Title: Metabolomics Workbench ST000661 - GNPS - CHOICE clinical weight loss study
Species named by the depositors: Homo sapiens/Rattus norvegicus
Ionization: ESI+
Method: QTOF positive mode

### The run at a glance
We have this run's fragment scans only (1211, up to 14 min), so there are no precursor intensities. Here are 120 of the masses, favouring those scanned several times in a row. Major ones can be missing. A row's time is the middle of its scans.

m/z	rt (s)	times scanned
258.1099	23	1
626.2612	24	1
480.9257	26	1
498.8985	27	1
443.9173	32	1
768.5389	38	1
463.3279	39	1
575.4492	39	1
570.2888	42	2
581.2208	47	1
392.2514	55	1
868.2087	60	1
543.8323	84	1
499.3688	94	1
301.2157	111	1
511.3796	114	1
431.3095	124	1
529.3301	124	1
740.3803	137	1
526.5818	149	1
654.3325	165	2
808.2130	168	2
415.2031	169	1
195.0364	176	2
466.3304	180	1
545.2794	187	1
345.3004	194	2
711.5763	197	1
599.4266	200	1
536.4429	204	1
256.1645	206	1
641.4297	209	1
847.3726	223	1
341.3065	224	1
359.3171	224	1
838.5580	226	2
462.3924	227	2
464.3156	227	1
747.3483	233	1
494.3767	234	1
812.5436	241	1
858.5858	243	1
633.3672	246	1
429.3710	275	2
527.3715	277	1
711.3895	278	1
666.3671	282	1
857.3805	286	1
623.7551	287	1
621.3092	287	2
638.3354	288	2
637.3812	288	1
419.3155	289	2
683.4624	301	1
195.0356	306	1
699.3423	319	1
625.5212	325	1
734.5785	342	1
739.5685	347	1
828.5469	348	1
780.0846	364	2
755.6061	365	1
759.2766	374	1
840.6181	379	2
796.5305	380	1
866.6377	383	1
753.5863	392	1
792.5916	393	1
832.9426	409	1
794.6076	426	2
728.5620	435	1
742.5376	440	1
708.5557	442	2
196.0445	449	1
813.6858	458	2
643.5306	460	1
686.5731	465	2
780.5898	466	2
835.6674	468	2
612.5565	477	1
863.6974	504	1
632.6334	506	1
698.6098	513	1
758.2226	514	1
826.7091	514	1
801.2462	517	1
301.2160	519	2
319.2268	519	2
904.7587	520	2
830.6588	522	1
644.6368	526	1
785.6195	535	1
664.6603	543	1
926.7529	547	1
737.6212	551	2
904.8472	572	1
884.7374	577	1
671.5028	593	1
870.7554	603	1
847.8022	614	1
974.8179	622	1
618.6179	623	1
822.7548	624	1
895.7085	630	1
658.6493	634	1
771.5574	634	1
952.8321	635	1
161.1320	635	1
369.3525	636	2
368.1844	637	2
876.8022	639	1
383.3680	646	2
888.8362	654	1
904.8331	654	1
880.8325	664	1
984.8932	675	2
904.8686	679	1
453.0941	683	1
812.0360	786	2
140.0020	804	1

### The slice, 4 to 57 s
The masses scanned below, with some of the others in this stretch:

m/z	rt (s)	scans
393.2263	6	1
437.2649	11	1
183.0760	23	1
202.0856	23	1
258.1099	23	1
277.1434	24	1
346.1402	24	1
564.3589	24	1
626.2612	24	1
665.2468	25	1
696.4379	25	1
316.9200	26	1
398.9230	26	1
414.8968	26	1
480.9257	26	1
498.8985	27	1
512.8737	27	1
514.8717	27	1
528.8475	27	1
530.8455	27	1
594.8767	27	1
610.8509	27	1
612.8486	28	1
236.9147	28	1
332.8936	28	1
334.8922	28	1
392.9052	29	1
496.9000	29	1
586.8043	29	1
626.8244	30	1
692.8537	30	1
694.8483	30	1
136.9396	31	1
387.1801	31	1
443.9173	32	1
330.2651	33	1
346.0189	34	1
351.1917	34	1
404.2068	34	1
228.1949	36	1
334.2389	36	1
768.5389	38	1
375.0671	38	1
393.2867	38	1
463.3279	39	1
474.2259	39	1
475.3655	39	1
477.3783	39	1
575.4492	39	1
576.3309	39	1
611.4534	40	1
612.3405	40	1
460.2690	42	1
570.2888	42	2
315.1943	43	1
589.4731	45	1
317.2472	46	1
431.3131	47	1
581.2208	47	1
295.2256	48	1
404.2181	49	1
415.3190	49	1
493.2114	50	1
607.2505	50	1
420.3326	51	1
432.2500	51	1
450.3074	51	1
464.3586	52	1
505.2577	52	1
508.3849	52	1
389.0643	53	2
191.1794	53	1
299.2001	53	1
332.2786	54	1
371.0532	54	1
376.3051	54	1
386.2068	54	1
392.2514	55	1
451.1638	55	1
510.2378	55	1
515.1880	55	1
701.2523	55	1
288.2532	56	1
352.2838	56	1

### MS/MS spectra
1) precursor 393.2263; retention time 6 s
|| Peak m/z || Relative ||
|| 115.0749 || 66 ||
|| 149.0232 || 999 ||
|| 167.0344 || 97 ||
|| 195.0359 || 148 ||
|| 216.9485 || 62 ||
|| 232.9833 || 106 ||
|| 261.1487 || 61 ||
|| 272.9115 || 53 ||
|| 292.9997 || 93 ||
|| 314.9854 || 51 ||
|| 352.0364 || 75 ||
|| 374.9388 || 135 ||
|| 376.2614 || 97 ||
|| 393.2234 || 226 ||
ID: Ion formula C22H33O6+; adduct and structure open. This scan alone may not settle the call.
Peaks: m/z 115.0749 C6H11O2+; m/z 149.0232 C8H5O3+; m/z 167.0344 C8H7O4+; m/z 261.1487 C16H21O3+; m/z 393.2234 precursor

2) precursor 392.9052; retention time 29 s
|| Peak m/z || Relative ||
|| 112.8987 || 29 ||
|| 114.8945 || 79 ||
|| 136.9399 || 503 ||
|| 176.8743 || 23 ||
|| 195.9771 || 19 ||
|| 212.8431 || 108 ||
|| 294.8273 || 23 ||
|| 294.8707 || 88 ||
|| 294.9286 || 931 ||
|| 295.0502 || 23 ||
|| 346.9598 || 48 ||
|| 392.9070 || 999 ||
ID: Likely inorganic or metal-containing ion.

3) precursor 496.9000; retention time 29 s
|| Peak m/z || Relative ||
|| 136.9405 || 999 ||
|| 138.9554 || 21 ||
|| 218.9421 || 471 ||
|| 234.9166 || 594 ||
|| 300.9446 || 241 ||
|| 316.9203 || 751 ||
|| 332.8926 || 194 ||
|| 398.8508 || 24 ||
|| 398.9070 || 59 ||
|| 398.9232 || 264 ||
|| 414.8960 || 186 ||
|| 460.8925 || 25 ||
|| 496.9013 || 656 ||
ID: Likely inorganic or metal-containing ion.

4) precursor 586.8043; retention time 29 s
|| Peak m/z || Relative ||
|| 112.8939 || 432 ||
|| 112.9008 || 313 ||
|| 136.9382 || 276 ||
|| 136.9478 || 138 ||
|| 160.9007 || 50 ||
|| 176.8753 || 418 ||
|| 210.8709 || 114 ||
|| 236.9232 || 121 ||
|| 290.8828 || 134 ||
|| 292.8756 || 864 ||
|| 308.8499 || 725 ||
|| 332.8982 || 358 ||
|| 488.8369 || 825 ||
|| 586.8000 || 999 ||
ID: Likely inorganic or metal-containing ion.

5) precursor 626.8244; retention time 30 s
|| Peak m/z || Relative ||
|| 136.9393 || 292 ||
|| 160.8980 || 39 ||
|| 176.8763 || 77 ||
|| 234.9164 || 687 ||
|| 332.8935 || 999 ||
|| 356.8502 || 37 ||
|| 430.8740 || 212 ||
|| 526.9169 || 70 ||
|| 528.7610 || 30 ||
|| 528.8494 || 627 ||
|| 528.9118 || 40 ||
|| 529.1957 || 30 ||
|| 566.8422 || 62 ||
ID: Likely inorganic or metal-containing ion.

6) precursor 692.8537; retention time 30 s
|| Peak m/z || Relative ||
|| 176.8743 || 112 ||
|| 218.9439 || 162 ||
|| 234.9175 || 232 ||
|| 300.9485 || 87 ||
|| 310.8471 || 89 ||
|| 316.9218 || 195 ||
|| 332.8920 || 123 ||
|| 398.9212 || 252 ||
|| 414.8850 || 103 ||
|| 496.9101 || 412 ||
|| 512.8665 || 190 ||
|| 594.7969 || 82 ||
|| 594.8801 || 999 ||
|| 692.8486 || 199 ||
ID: Likely inorganic or metal-containing ion.

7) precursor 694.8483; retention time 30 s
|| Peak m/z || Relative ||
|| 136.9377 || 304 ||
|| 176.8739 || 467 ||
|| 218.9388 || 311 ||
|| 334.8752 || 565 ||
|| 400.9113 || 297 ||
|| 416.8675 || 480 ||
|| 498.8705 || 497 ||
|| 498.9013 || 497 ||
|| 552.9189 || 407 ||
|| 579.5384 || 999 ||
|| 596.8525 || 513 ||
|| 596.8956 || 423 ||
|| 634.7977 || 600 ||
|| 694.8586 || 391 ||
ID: Likely inorganic or metal-containing ion.

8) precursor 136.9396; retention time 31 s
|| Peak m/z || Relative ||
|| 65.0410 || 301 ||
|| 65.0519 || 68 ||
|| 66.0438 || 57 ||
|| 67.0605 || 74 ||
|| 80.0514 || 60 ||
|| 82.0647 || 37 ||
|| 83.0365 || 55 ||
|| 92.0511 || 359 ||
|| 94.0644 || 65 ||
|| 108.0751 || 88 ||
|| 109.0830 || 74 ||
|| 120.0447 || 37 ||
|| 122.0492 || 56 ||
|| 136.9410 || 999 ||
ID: No formula scored well. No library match.

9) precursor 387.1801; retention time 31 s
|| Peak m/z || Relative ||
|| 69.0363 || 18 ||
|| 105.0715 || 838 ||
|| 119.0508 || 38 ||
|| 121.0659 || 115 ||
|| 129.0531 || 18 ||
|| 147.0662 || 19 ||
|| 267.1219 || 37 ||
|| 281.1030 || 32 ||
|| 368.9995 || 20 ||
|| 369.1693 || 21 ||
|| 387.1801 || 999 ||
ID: Tentative composition C22H27O6+. This scan alone may not settle the call.

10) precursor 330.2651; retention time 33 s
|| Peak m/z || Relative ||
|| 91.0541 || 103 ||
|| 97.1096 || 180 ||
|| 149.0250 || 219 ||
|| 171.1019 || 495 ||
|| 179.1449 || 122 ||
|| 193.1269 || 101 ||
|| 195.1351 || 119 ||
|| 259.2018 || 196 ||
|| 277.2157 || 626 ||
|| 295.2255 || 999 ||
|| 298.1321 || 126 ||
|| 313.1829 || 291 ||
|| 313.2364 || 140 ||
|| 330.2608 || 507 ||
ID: By mass alone: 171.1019 C9H15O3+, 91.0541 C7H7+. No formula scored well. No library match.

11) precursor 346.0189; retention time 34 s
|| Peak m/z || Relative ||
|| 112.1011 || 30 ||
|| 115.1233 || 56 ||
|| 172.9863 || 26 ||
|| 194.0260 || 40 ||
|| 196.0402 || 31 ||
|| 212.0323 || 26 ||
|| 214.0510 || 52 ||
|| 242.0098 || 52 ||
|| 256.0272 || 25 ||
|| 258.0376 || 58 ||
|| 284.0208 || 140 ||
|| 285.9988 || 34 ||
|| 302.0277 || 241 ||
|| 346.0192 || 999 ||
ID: Likely metal adduct ion.

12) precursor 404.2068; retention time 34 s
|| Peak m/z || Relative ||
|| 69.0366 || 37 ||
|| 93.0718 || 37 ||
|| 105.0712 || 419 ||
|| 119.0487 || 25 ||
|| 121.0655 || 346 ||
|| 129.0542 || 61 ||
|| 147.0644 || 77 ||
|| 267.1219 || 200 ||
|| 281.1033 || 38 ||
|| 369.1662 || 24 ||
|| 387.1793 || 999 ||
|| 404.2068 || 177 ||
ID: Ion C22H30NO6+, likely [M+NH4]+ of C22H26O6; structure open.
Structure candidates for C22H26O6 [M+NH4]+, most likely first: Cc1ccc(C2OC3COC(c4ccc(C)cc4)OC3C(C(O)CO)O2)cc1 (0.47); Cc1cccc(C2OC3COC(c4cccc(C)c4)OC3C(C(O)CO)O2)c1 (0.06); Cc1ccccc1C1OC2COC(c3ccccc3C)OC2C(C(O)CO)O1 (0.05); Cc1ccc(C2OCC(C3OC(c4ccc(C)cc4)OC3C(O)CO)O2)cc1 (0.04); not listed (0.38)
Peaks: m/z 121.0655 C8H9O+; m/z 129.0542 C6H9O3+; m/z 147.0644 C6H11O4+; m/z 267.1219 C14H19O5+; m/z 387.1793 C22H27O6+ (NH3 lost); m/z 404.2068 precursor

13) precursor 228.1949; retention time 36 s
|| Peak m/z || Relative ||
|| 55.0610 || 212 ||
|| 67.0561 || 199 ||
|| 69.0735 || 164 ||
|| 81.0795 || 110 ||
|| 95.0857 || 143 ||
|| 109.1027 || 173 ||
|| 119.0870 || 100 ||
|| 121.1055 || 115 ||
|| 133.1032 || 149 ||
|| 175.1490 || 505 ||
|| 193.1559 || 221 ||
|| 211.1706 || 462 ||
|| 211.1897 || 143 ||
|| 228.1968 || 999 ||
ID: Ion formula C13H26NO2+; adduct and structure open. This scan alone may not settle the call.

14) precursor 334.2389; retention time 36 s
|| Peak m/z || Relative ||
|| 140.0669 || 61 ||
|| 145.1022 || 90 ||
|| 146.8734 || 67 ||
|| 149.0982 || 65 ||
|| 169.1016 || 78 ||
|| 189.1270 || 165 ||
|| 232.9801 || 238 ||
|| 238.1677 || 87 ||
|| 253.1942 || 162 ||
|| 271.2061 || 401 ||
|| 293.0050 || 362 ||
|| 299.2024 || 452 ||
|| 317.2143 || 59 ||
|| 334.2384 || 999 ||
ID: Ion C20H32NO3+, likely [M+NH4]+ of C20H28O3; structure open.
Structure candidates for C20H28O3 [M+NH4]+, most likely first: CC(C)(O)c1ccc2c(c1)CCC1C(C)(C(=O)O)CCCC21C (0.11); CC(C)c1ccc2c(c1)C(O)CC1C(C)(C(=O)O)CCCC21C (0.03); not listed (0.86)
Peaks: m/z 145.1022 C11H13+; m/z 169.1016 C13H13+; m/z 189.1270 C13H17O+; m/z 253.1942 C19H25+; m/z 271.2061 C19H27O+ (CH5NO2 lost); m/z 299.2024 C20H27O2+ (H2O + NH3 lost); m/z 334.2384 precursor

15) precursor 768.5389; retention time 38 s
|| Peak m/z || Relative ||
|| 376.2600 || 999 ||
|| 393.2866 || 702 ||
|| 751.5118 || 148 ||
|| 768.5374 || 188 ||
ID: Tentative composition C42H70N7O6+. Another ion of the same compound would help confirm this.
Peaks: m/z 376.2600 C21H34N3O3+; m/z 393.2866 C21H37N4O3+; m/z 751.5118 C42H67N6O6+ (NH3 lost); m/z 768.5374 precursor

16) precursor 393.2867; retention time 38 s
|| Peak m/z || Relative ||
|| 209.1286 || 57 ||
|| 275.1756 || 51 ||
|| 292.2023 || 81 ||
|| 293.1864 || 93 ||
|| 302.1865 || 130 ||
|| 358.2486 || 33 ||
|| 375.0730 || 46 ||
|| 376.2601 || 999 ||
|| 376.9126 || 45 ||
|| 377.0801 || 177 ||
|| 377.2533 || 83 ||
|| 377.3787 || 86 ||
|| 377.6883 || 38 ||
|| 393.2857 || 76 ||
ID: Ion formula C21H37N4O3+; adduct and structure open. Class: Benzene and substituted derivatives.
Peaks: m/z 209.1286 C11H17N2O2+; m/z 275.1756 C16H23N2O2+; m/z 292.2023 C16H26N3O2+; m/z 293.1864 C16H25N2O3+; m/z 302.1865 C19H26O3+•; m/z 376.2601 C21H34N3O3+ (NH3 lost); m/z 377.2533 C20H33N4O3+ (CH4 lost); m/z 393.2857 precursor

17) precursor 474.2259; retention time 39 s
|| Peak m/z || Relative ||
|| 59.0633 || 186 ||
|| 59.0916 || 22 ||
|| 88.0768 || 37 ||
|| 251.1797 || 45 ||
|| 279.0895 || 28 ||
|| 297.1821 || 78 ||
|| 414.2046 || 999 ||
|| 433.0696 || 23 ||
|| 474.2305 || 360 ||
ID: Losses from the precursor: C2H4O2 to 414.2046. Tentative formulas, best first: C27H33NNaO5+, score 0.12. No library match.

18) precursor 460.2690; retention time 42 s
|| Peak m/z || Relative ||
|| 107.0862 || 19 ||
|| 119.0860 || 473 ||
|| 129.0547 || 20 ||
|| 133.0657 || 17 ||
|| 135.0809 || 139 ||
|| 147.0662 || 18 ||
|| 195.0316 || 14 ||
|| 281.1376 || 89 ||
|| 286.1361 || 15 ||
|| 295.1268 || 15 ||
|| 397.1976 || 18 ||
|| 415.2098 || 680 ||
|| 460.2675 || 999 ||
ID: Tentative composition C26H38NO6+.
Peaks: m/z 119.0860 C9H11+; m/z 135.0809 C9H11O+; m/z 281.1376 C15H21O5+; m/z 460.2675 precursor

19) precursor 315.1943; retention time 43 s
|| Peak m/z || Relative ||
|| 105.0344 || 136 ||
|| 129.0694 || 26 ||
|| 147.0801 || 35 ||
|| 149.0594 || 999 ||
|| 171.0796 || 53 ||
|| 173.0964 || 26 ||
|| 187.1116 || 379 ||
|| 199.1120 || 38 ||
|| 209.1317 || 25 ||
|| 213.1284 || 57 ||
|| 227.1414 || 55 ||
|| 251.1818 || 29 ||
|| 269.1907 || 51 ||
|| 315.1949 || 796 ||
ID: [M+H]+ of C20H26O3; best candidate, uncertain: CC(C)c1ccc2c(c1)C(=O)CC1C(C)(C(=O)O)CCCC21C. Class: Prenol lipids.
Structure candidates for C20H26O3 [M+H]+, most likely first: CC(C)c1ccc2c(c1)C(=O)CC1C(C)(C(=O)O)CCCC21C (0.66); CC(C)c1ccc2c(c1)CC(=O)C1C(C)(C(=O)O)CCCC21C (0.05); CC(C)c1ccc2c(c1)C(=O)CC1(C)C(C(=O)O)CCCC21C (0.04); CC(C)c1ccc2c(c1)C(=O)CC1C(C)(OC=O)CCCC21C (0.03); not listed (0.22)
Peaks: m/z 105.0344 C7H5O+; m/z 149.0594 C9H9O2+; m/z 187.1116 C13H15O+; m/z 213.1284 C15H17O+; m/z 269.1907 C19H25O+ (CH2O2 lost); m/z 315.1949 precursor

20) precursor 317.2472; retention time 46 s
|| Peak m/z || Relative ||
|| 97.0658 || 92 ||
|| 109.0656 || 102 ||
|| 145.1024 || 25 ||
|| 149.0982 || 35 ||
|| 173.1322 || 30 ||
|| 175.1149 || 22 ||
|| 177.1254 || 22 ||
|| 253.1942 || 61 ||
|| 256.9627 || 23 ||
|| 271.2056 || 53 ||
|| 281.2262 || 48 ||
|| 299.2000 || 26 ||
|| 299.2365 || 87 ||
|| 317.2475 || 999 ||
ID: Ion C21H33O2+, likely [M+H]+ of C21H32O2; structure open. Class: Steroids and steroid derivatives.
Structure candidates for C21H32O2 [M+H]+, most likely first: 20-hydroxypregn-4-en-3-one, CC(O)C1CCC2C3CCC4=CC(=O)CCC4(C)C3CCC12C (0.14); CC(O)C1(C)CCC2C3CCC4=C(CCC(=O)C4)C3CCC21C (0.09); Ethyltestosterone, CCC1(O)CCC2C3CCC4=CC(=O)CCC4(C)C3CCC21C (0.04); Calusterone, CC1CC2=CC(=O)CCC2(C)C2CCC3(C)C(CCC3(C)O)C12 (0.03); CCOC1=CC2=CCC3C(CCC4(C)C(O)CCC34)C2(C)CC1 (0.03); not listed (0.67)
Peaks: m/z 97.0658 C6H9O+; m/z 109.0656 C7H9O+; m/z 173.1322 C13H17+; m/z 253.1942 C19H25+; m/z 271.2056 C19H27O+ (C2H6O lost); m/z 281.2262 C21H29+ (2 H2O lost); m/z 299.2365 C21H31O+ (H2O lost); m/z 317.2475 precursor

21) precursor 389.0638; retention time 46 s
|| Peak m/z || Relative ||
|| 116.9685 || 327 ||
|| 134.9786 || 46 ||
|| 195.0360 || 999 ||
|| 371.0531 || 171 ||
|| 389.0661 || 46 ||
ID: The ion at 195.0360 would be the monomer if this is a proton-bound dimer. Losses from the precursor: H2O to 371.0531. No formula scored well. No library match.

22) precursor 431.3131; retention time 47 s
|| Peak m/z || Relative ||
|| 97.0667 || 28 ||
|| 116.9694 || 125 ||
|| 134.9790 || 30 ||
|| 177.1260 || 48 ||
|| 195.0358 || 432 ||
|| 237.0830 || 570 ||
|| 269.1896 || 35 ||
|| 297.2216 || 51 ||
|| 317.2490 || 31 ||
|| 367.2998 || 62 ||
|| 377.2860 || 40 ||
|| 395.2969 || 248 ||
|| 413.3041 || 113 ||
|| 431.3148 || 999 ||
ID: Tentative composition C27H43O4+.

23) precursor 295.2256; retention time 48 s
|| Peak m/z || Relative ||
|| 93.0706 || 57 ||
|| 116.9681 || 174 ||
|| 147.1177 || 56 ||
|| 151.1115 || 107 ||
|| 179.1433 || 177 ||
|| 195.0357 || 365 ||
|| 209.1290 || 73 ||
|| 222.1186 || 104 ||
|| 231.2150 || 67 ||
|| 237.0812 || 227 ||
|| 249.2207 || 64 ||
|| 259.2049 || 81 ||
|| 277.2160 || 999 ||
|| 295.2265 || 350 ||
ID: Tentative composition C18H31O3+.
Peaks: m/z 93.0706 C7H9+; m/z 147.1177 C11H15+; m/z 151.1115 C10H15O+; m/z 179.1433 C12H19O+; m/z 249.2207 C17H29O+ (CH2O2 lost); m/z 259.2049 C18H27O+ (2 H2O lost); m/z 277.2160 C18H29O2+ (H2O lost); m/z 295.2265 precursor

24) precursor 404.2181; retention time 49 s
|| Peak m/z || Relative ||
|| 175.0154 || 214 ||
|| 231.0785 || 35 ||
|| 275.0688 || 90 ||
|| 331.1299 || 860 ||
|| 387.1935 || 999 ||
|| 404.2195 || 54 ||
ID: Likely metal adduct ion.

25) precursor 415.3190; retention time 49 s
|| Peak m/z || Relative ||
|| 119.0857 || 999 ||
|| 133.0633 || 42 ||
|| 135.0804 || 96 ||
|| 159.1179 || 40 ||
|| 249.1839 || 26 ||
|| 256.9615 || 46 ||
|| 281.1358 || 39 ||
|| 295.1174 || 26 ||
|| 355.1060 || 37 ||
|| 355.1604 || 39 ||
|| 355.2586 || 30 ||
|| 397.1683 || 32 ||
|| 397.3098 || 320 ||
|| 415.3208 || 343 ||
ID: Tentative composition C27H43O3+. This scan alone may not settle the call.
Structure candidates, most likely first: CC(CCCC(C)C1CCC2C3=CC=C4CC(O)CCC4(C)C3CCC21C)C(=O)O as [M+H]+ (0.06); trihydroxycholestanoic acid, CC(CCCC(C)C1CCC2C3C(O)CC4CC(O)CCC4(C)C3CC(O)C12C)C(=O)O as [M+H-2H2O]+ (0.04); not listed (0.90)
Peaks: m/z 119.0857 C9H11+; m/z 135.0804 C9H11O+; m/z 397.3098 C27H41O2+ (H2O lost); m/z 415.3208 precursor

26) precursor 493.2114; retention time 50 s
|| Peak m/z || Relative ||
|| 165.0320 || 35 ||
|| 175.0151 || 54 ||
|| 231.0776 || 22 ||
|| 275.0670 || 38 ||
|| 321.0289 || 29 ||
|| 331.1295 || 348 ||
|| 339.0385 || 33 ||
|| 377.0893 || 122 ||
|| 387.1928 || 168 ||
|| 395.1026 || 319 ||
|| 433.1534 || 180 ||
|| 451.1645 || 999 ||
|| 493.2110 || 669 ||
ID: Tentative composition C22H39O8P2+. Another ion of the same compound would help confirm this.
Peaks: m/z 175.0151 C6H8O4P+; m/z 395.1026 C15H25O8P2+ (C7H14 lost); m/z 433.1534 C19H31O7P2+ (C3H8O lost); m/z 451.1645 C19H33O8P2+ (C3H6 lost); m/z 493.2110 precursor

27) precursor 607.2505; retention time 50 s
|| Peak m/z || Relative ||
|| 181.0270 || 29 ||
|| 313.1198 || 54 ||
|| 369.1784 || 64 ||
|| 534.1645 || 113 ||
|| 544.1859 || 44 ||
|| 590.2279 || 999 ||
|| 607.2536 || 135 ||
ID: Tentative formulas, best first: C33H36N4NaO6+, score 0.09. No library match.

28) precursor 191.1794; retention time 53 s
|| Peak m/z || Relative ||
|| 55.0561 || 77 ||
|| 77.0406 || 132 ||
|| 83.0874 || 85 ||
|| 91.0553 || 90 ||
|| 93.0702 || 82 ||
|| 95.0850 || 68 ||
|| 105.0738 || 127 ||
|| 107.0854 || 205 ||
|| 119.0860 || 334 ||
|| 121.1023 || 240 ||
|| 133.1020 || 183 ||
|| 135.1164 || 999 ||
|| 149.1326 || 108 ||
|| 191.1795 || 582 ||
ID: Ion formula C14H23+; adduct and structure open. This scan alone may not settle the call.
Peaks: m/z 91.0553 C7H7+; m/z 93.0702 C7H9+ (C7H14 lost); m/z 95.0850 C7H11+ (C7H12 lost); m/z 107.0854 C8H11+ (C6H12 lost); m/z 119.0860 C9H11+ (C5H12 lost); m/z 121.1023 C9H13+ (C5H10 lost); m/z 133.1020 C10H13+ (C4H10 lost); m/z 135.1164 C10H15+ (C4H8 lost); m/z 149.1326 C11H17+ (C3H6 lost); m/z 191.1795 precursor

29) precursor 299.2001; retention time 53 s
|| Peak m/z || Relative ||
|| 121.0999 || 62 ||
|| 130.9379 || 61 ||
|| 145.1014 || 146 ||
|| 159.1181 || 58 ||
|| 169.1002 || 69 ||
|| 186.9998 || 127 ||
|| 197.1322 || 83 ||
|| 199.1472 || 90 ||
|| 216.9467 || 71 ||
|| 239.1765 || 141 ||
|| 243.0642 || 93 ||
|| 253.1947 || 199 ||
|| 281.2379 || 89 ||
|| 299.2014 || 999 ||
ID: Tentative composition C20H27O2+.

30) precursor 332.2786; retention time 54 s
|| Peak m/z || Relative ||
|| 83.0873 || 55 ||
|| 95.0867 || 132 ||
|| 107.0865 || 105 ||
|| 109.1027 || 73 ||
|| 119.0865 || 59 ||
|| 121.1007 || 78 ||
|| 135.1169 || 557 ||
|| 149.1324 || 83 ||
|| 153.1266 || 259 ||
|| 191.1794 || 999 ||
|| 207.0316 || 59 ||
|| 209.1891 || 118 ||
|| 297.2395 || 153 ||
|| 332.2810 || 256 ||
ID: By mass alone: 121.1007 C9H13+. No formula scored well. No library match.

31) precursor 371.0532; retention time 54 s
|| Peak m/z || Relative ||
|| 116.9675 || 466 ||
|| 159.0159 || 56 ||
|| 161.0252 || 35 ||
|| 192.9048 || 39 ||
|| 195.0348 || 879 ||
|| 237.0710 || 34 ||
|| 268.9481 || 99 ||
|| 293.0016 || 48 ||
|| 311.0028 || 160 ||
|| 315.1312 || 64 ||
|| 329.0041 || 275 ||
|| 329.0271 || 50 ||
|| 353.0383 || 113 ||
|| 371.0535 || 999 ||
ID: Likely metal adduct ion. This scan alone may not settle the call.

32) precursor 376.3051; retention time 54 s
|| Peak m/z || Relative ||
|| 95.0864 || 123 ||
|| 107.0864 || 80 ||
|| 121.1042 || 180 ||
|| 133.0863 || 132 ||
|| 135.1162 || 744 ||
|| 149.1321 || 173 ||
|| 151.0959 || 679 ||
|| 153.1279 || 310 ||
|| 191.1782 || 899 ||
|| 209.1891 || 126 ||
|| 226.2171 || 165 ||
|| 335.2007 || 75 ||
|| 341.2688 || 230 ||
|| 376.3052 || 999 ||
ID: Tentative composition C20H42NO5+.
Peaks: m/z 95.0864 C7H11+; m/z 107.0864 C8H11+; m/z 135.1162 C10H15+; m/z 149.1321 C11H17+; m/z 151.0959 C6H15O4+; m/z 153.1279 C10H17O+; m/z 226.2171 C14H28NO+; m/z 341.2688 C20H37O4+ (H2O + NH3 lost); m/z 376.3052 precursor

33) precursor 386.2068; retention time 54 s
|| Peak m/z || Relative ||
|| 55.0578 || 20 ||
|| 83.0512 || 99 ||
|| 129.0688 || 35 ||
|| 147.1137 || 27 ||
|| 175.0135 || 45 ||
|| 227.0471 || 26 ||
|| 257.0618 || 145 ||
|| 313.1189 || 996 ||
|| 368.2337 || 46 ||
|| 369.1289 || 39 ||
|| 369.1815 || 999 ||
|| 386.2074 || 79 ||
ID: Tentative composition C19H33NO5P+.
Peaks: m/z 313.1189 C15H22O5P+ (C4H11N lost); m/z 369.1815 C19H30O5P+ (NH3 lost); m/z 386.2074 precursor

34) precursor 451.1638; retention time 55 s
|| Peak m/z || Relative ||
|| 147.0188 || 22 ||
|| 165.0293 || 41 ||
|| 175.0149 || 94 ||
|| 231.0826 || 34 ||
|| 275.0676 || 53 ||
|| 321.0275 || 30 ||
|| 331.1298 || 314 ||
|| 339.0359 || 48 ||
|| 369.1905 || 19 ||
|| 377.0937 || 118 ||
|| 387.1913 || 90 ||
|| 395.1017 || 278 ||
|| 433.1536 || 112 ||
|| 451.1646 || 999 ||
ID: Losses from the precursor: H2O to 433.1536, C4H8 to 395.1017. No formula scored well. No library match.

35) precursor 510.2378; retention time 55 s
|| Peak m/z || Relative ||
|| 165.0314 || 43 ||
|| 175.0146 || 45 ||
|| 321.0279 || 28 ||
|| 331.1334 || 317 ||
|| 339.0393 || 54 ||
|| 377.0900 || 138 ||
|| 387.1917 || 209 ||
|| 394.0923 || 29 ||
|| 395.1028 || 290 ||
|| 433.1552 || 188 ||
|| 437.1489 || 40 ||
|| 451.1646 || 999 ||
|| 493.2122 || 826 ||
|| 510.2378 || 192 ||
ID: Ion C22H42NO8P2+, likely [M+NH4]+ of C22H38O8P2; structure open.
Peaks: m/z 165.0314 C5H10O4P+; m/z 339.0393 C11H17O8P2+; m/z 395.1028 C15H25O8P2+; m/z 433.1552 C19H31O7P2+; m/z 437.1489 C18H31O8P2+ (C4H11N lost); m/z 451.1646 C19H33O8P2+ (C3H9N lost); m/z 493.2122 C22H39O8P2+ (NH3 lost); m/z 510.2378 precursor

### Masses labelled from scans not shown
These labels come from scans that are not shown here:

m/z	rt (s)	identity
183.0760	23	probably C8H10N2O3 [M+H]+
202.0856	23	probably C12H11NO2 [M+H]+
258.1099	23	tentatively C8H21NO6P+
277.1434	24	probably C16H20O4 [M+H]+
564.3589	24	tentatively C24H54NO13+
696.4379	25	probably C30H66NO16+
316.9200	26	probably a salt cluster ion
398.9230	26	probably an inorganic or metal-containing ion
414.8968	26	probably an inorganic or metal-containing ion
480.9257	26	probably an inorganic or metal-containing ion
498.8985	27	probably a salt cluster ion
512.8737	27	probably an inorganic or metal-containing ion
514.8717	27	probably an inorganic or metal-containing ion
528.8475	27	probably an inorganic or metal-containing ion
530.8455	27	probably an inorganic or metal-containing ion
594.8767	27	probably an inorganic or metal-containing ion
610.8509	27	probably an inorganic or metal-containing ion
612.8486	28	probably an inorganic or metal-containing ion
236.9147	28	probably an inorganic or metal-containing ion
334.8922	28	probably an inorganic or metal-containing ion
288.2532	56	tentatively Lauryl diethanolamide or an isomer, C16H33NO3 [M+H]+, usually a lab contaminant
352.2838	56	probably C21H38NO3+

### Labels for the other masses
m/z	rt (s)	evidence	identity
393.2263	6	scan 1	probably C22H33O6+
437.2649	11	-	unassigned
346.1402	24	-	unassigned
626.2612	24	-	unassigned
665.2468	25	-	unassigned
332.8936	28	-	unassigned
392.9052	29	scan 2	probably an inorganic or metal-containing ion
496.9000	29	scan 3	probably an inorganic or metal-containing ion
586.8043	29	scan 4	probably an inorganic or metal-containing ion
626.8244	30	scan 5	probably an inorganic or metal-containing ion
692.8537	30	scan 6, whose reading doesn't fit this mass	unassigned
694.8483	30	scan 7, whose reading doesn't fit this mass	unassigned
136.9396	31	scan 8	unassigned
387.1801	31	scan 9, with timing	probably [M+H]+ of the molecule that gives 404.2068 (C22H26O6)
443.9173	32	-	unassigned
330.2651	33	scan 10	unassigned
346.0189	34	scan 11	probably a metal adduct ion
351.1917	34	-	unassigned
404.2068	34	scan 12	probably C22H26O6 [M+NH4]+
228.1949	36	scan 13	probably C13H26NO2+
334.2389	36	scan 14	probably C20H28O3 [M+NH4]+
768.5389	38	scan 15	tentatively C42H70N7O6+
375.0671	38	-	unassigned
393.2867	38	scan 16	C21H37N4O3+
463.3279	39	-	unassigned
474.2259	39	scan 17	unassigned
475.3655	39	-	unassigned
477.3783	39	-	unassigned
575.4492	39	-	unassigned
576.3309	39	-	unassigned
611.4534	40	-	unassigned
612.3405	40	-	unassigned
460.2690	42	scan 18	tentatively C26H38NO6+
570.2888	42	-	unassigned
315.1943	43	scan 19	tentatively CC(C)c1ccc2c(c1)C(=O)CC1C(C)(C(=O)O)CCCC21C, C20H26O3 [M+H]+
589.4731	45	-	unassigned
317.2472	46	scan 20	probably C21H32O2 [M+H]+
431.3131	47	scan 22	tentatively C27H43O4+
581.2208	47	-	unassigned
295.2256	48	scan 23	tentatively C18H31O3+
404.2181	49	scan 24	probably a metal adduct ion
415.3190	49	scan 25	tentatively C27H43O3+
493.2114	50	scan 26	tentatively C22H39O8P2+
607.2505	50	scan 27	unassigned
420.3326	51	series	likely a PEG-type polymer or detergent, in a series 44.026 Da apart in neutral mass
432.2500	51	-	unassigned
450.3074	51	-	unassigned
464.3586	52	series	likely a PEG-type polymer or detergent, in a series 44.026 Da apart in neutral mass
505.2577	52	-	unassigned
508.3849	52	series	likely a PEG-type polymer or detergent, in a series 44.026 Da apart in neutral mass
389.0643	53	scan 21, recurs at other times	unassigned (perhaps background, or a peak's tail)
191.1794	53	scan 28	probably C14H23+
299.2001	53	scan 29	tentatively C20H27O2+
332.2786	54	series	likely a PEG-type polymer or detergent, in a series 44.026 Da apart in neutral mass
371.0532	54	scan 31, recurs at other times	probably a metal adduct ion (perhaps background, or a peak's tail)
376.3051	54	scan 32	tentatively C20H42NO5+, in a PEG-type series, so probably a contaminant
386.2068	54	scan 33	tentatively C19H33NO5P+
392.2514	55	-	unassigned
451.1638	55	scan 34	unassigned
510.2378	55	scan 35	probably C22H38O8P2 [M+NH4]+
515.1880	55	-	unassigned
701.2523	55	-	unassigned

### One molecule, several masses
- At 34 s, 2 masses probably come from one molecule, C22H26O6: 404.2068 [M+NH4]+ and 387.1801 [M+H]+.